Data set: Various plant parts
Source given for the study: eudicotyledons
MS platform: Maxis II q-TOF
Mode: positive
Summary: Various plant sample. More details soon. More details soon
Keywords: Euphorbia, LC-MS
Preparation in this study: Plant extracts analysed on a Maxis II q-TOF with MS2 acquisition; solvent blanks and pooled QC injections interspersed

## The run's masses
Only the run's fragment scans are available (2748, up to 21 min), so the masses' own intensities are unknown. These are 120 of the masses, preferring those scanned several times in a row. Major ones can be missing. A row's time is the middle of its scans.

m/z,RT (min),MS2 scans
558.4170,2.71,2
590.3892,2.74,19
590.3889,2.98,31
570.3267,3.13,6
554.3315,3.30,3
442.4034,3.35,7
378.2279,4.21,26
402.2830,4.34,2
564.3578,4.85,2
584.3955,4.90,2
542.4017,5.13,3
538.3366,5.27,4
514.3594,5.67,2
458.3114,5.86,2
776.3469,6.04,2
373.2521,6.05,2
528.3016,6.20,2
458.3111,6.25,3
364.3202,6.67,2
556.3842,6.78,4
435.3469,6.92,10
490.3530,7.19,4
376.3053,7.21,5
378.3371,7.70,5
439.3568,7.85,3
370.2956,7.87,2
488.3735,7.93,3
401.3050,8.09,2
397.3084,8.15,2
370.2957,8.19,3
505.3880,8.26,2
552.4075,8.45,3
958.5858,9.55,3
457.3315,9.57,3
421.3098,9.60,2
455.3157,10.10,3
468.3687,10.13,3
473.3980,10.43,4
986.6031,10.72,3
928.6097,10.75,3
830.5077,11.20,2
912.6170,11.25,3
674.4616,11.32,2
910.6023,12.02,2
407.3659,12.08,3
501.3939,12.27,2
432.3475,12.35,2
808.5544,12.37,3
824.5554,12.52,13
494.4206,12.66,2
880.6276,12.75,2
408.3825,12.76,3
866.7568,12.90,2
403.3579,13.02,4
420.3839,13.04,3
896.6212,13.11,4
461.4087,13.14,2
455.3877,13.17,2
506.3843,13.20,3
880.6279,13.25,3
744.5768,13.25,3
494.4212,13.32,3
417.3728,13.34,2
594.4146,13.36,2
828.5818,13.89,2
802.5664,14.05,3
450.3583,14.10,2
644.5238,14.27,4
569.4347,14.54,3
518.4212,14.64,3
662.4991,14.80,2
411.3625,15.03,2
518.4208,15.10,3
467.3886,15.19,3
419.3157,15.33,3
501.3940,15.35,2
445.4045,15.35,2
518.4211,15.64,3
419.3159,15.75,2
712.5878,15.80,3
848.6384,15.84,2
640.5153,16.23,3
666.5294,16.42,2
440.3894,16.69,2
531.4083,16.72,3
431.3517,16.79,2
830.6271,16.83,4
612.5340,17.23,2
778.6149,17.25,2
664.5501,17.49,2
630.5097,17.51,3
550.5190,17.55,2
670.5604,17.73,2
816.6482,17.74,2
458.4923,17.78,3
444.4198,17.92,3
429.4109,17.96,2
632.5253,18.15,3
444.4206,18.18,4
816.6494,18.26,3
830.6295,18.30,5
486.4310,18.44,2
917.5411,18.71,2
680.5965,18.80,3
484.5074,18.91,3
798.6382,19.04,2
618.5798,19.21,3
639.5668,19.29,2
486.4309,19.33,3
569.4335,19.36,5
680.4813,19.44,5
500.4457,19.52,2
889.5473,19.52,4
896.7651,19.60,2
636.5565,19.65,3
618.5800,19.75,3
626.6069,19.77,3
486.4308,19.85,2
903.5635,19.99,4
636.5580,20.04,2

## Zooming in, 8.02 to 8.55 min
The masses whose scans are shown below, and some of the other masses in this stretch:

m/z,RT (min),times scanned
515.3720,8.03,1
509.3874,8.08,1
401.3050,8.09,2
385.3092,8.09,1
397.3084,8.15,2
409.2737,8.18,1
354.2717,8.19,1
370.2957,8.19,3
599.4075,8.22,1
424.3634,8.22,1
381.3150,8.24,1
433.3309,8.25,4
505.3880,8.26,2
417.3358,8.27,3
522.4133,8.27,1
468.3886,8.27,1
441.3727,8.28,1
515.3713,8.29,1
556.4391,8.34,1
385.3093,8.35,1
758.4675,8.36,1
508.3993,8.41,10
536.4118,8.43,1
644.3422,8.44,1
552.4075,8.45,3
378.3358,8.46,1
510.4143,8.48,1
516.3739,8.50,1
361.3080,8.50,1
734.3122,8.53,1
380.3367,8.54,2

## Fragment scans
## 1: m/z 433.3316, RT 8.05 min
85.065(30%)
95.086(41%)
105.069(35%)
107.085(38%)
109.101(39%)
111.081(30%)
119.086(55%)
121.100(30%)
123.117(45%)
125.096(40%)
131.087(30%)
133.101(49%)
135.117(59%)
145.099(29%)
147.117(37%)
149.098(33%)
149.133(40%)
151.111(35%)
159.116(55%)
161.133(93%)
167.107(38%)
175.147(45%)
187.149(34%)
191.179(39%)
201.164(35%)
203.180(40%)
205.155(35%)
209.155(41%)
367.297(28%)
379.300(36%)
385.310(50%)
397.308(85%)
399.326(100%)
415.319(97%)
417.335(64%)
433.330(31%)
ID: Composition C27H45O4+; not identified further. Estimated probability 1.00.
Candidates for C27H44O4 [M+H]+, with the chance of each:
12% Gitogenin, CC1CCC2(OC1)OC1CC3C4CCC5CC(O)C(O)CC5(C)C4CCC3(C)C1C2C
88% none of these

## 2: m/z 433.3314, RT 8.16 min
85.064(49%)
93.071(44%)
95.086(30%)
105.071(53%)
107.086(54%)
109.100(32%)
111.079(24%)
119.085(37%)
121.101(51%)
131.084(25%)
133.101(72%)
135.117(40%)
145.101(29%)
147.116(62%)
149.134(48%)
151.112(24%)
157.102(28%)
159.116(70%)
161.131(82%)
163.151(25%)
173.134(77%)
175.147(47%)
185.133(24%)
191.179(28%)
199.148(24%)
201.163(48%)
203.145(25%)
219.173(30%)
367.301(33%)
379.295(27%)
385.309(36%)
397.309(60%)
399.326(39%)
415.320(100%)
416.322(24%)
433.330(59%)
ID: Composition C27H45O4+; not identified further. Estimated probability 1.00.
Candidates for C27H44O4 [M+H]+, with the chance of each:
24% Calcitetrol, C=C1C(=CC=C2CCCC3(C)C2CCC3C(C)CCC(O)C(C)(C)O)CC(O)CC1O
7% 3beta,4beta-dihydroxycholest-5-en-26-oate, CC(CCCC(C)C1CCC2C3CC=C4C(O)C(O)CCC4(C)C3CCC12C)C(=O)O
69% none of these

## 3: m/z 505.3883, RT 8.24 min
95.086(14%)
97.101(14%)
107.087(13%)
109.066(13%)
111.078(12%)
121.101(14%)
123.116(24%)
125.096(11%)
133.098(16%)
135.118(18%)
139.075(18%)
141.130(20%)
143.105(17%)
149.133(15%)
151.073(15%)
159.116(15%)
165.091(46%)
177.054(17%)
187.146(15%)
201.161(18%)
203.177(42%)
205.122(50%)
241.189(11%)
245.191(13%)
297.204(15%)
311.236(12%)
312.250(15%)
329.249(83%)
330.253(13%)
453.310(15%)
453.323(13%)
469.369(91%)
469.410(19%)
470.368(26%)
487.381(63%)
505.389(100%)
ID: Assigned product ions: 469.369 C31H49O3+, 329.249 C22H33O2+, 205.122 C13H17O2+. Composition C31H53O5+; not identified further.

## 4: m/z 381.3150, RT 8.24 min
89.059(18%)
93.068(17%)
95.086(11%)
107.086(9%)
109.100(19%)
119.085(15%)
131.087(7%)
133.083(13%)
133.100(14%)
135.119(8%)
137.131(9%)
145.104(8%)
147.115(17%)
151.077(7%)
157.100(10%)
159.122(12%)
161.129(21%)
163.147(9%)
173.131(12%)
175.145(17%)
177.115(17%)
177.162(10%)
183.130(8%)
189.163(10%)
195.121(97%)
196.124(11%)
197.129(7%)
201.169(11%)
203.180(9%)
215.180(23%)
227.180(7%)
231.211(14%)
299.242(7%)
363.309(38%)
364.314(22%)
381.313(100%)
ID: Tentative composition C27H41O+.

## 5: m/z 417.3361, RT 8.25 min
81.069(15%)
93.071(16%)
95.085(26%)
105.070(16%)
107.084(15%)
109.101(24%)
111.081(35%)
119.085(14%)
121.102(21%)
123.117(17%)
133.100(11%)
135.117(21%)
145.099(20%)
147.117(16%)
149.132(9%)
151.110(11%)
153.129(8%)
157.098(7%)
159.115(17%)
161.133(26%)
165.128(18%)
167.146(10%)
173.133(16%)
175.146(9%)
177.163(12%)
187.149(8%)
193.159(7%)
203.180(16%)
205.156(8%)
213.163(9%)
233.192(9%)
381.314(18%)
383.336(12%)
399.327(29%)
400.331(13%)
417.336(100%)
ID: Fragment formulas: 399.327 C27H43O2+, 111.081 C7H11O+, 95.085 C7H11+. Composition C27H45O3+; not identified further. Estimated probability 1.00.
Candidates for C27H44O3 [M+H]+, with the chance of each:
24% Calcitriol, C=C1C(=CC=C2CCCC3(C)C2CCC3C(C)CCCC(C)(C)O)CC(O)CC1O
17% Secalciferol, C=C1CCC(O)CC1=CC=C1CCCC2(C)C1CCC2C(C)CCC(O)C(C)(C)O
11% 20S,23-dihydroxycholecalciferol, C=C1CCC(O)CC1=CC=C1CCCC2(C)C1CCC2C(C)(O)CC(O)CC(C)C
10% Tacalcitol, C=C1C(=CC=C2CCCC3(C)C2CCC3C(C)CCC(O)C(C)C)CC(O)CC1O
38% none of these

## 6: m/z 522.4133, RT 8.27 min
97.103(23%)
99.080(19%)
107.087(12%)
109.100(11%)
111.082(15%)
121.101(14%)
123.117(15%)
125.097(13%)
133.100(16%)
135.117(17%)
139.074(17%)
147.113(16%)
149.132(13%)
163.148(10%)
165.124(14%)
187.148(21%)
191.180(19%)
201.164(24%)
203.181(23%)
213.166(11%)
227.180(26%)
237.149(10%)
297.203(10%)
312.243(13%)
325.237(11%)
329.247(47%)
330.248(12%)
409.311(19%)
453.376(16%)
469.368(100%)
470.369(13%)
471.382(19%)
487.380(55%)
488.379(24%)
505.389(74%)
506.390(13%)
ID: Fragments: 505.389 C31H53O5+, 487.380 C31H51O4+, 469.368 C31H49O3+. Tentative composition C31H56NO5+. Estimated probability 0.66.

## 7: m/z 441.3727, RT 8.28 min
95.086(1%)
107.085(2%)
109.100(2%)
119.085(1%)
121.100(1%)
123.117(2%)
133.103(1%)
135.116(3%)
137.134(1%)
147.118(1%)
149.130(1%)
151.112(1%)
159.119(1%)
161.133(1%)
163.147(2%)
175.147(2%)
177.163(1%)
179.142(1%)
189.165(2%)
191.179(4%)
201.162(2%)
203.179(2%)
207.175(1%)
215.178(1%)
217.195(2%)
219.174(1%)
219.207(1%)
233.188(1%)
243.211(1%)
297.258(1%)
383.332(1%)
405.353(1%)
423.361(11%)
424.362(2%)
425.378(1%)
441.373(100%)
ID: Composition C30H49O2+; not identified further. Estimated probability 1.00. Likely class: Prenol lipids.

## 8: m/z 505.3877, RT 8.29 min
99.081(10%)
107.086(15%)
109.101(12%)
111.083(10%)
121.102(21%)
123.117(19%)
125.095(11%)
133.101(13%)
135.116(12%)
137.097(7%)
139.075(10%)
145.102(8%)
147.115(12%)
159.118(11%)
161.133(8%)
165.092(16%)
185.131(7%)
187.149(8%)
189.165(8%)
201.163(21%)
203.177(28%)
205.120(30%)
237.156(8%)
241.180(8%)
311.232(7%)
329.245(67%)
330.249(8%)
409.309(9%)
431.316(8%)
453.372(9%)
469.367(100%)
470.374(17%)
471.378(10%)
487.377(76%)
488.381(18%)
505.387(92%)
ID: Composition C31H53O5+; not identified further. Estimated probability 0.94.

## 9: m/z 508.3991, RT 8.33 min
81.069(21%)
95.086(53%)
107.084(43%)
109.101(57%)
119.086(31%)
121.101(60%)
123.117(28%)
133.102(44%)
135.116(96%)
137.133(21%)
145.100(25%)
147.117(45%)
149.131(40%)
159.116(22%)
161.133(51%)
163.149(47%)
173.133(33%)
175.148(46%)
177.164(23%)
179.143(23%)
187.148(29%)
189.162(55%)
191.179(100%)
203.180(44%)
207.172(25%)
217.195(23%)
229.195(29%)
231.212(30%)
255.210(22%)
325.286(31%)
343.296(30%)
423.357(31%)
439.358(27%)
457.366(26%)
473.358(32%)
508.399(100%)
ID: Likely formula C30H50O5 ([M+NH4]+, ion C30H54NO5+). Estimated probability 0.92.

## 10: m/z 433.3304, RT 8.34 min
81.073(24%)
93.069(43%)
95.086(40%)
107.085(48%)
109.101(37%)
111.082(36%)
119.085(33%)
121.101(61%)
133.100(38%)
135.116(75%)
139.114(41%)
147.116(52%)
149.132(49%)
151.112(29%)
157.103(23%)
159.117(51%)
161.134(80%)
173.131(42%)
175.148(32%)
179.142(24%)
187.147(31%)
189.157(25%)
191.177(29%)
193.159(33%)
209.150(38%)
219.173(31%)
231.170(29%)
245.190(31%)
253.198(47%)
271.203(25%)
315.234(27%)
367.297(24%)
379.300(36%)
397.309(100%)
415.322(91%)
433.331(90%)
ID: Fragments: 415.322 C27H43O3+, 397.309 C27H41O2+, 107.085 C8H11+, 93.069 C7H9+. Composition C27H45O4+; not identified further. Estimated probability 1.00.
Candidates, with the chance of each:
16% Calcitetrol, C=C1C(=CC=C2CCCC3(C)C2CCC3C(C)CCC(O)C(C)(C)O)CC(O)CC1O as [M+H]+
5% CC(CCC(=O)OCCCO)C1CCC2C3C(O)CC4CC(O)CCC4(C)C3CCC12C as [M+H-H2O]+
4% CC(CCC(=O)OCCCO)C1CCC2C3CCC4CC(O)CCC4(C)C3CC(O)C12C as [M+H-H2O]+
3% C=C1CCC(O)CC1=CC=C1CCCC2(C)C1CCC2C(C)CCC(O)C(C)(O)CO as [M+H]+
72% none of these

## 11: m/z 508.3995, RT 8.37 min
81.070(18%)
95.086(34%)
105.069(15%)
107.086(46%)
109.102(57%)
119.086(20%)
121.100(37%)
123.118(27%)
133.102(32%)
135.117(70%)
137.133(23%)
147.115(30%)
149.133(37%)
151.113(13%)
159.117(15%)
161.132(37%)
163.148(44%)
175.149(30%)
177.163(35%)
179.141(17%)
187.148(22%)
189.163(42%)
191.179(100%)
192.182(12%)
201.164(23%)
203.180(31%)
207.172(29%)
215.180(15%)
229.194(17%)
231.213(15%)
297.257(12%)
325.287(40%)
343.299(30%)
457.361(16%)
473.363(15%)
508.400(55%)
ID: Fragments: 191.179 C14H23+, 109.102 C8H13+. Likely formula C30H50O5 ([M+NH4]+, ion C30H54NO5+). Estimated probability 0.93.

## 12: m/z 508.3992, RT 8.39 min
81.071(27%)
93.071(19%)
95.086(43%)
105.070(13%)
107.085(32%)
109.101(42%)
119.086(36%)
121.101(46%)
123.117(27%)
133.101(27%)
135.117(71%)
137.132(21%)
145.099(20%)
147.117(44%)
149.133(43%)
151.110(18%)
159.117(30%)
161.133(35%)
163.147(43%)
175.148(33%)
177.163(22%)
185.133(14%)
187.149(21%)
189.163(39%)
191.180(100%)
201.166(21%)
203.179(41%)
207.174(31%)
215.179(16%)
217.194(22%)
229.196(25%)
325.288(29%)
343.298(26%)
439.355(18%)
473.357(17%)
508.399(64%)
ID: Likely formula C30H50O5 ([M+NH4]+, ion C30H54NO5+). Estimated probability 0.93.

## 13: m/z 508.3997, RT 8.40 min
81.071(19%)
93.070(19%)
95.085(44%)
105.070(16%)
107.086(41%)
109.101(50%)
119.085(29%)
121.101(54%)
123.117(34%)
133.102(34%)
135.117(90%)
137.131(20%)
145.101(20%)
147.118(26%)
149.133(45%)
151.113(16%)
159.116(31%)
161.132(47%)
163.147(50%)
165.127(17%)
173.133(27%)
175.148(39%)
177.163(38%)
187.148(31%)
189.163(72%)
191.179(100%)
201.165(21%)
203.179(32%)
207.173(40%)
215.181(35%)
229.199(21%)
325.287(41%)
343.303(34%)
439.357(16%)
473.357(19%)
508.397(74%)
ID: Fragments: 191.179 C14H23+, 189.163 C14H21+, 187.148 C14H19+, 109.101 C8H13+, 107.086 C8H11+, 95.085 C7H11+. Likely formula C30H50O5 ([M+NH4]+, ion C30H54NO5+). Estimated probability 0.93.

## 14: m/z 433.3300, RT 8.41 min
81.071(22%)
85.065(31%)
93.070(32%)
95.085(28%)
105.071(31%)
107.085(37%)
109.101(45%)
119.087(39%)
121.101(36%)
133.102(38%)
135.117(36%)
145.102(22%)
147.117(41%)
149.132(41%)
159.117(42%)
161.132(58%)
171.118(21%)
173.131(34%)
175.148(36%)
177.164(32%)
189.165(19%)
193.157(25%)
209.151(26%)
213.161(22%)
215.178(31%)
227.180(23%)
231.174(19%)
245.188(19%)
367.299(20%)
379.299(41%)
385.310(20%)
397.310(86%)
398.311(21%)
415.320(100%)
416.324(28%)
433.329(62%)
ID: Level 3: related to the [M+H-H2O]+ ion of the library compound, CC(CCCO)C1CCC2C3C(O)CC4CC(O)CCC4(C)C3CC(O)C12C, with +C3H4O (+56.0262 Da). Ion formula C27H45O4+. The formula is firmer than the structure.

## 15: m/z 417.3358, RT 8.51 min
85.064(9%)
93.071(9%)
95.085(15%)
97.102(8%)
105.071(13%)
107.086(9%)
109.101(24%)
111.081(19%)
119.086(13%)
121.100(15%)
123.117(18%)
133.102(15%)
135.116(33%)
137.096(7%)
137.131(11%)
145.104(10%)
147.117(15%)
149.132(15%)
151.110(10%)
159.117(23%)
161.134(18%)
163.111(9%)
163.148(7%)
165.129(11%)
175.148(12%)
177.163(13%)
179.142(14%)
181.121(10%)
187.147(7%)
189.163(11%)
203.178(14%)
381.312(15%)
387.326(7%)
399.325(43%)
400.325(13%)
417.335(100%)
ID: Composition C27H45O3+; not identified further. Estimated probability 1.00.
Candidates for C27H44O3 [M+H]+, with the chance of each:
24% Calcitriol, C=C1C(=CC=C2CCCC3(C)C2CCC3C(C)CCCC(C)(C)O)CC(O)CC1O
17% epoxy-7alpha-hydroxycholesterol, CC(CCC1OC1(C)C)C1CCC2C3C(O)C=C4CC(O)CCC4(C)C3CCC12C
16% Secalciferol, C=C1CCC(O)CC1=CC=C1CCCC2(C)C1CCC2C(C)CCC(O)C(C)(C)O
43% none of these

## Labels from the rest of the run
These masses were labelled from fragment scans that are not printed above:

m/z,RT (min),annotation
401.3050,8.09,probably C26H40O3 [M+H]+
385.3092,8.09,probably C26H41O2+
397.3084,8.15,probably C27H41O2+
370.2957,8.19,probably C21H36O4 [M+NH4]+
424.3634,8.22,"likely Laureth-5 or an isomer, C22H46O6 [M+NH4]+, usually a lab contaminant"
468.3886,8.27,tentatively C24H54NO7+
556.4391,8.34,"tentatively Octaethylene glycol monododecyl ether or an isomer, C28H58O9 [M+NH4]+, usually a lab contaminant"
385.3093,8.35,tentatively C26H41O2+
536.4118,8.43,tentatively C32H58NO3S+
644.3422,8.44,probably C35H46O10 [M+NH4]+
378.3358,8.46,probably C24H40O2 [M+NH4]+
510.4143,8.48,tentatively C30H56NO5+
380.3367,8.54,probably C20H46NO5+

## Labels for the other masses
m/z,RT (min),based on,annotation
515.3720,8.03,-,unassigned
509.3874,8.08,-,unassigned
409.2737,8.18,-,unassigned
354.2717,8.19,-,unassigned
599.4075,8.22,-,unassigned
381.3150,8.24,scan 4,tentatively C27H41O+
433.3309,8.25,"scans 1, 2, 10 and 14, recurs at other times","C27H45O4+ (perhaps background, or a peak's tail)"
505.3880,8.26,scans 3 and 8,probably C31H53O5+
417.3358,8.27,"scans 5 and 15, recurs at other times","C27H45O3+ (perhaps background, or a peak's tail)"
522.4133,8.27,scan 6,tentatively C31H56NO5+
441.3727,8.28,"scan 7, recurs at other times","C30H49O2+ (perhaps background, or a peak's tail)"
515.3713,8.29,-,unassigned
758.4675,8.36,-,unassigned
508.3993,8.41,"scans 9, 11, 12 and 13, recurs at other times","probably C30H50O5 [M+NH4]+ (perhaps background, or a peak's tail)"
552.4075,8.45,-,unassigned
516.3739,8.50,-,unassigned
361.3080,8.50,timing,probably [M+H]+ of the molecule that gives 378.3358 (C24H40O2)
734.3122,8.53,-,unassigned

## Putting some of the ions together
- At 8.46 min, 2 masses probably come from one molecule, C24H40O2: 378.3358 [M+NH4]+ and 361.3080 [M+H]+.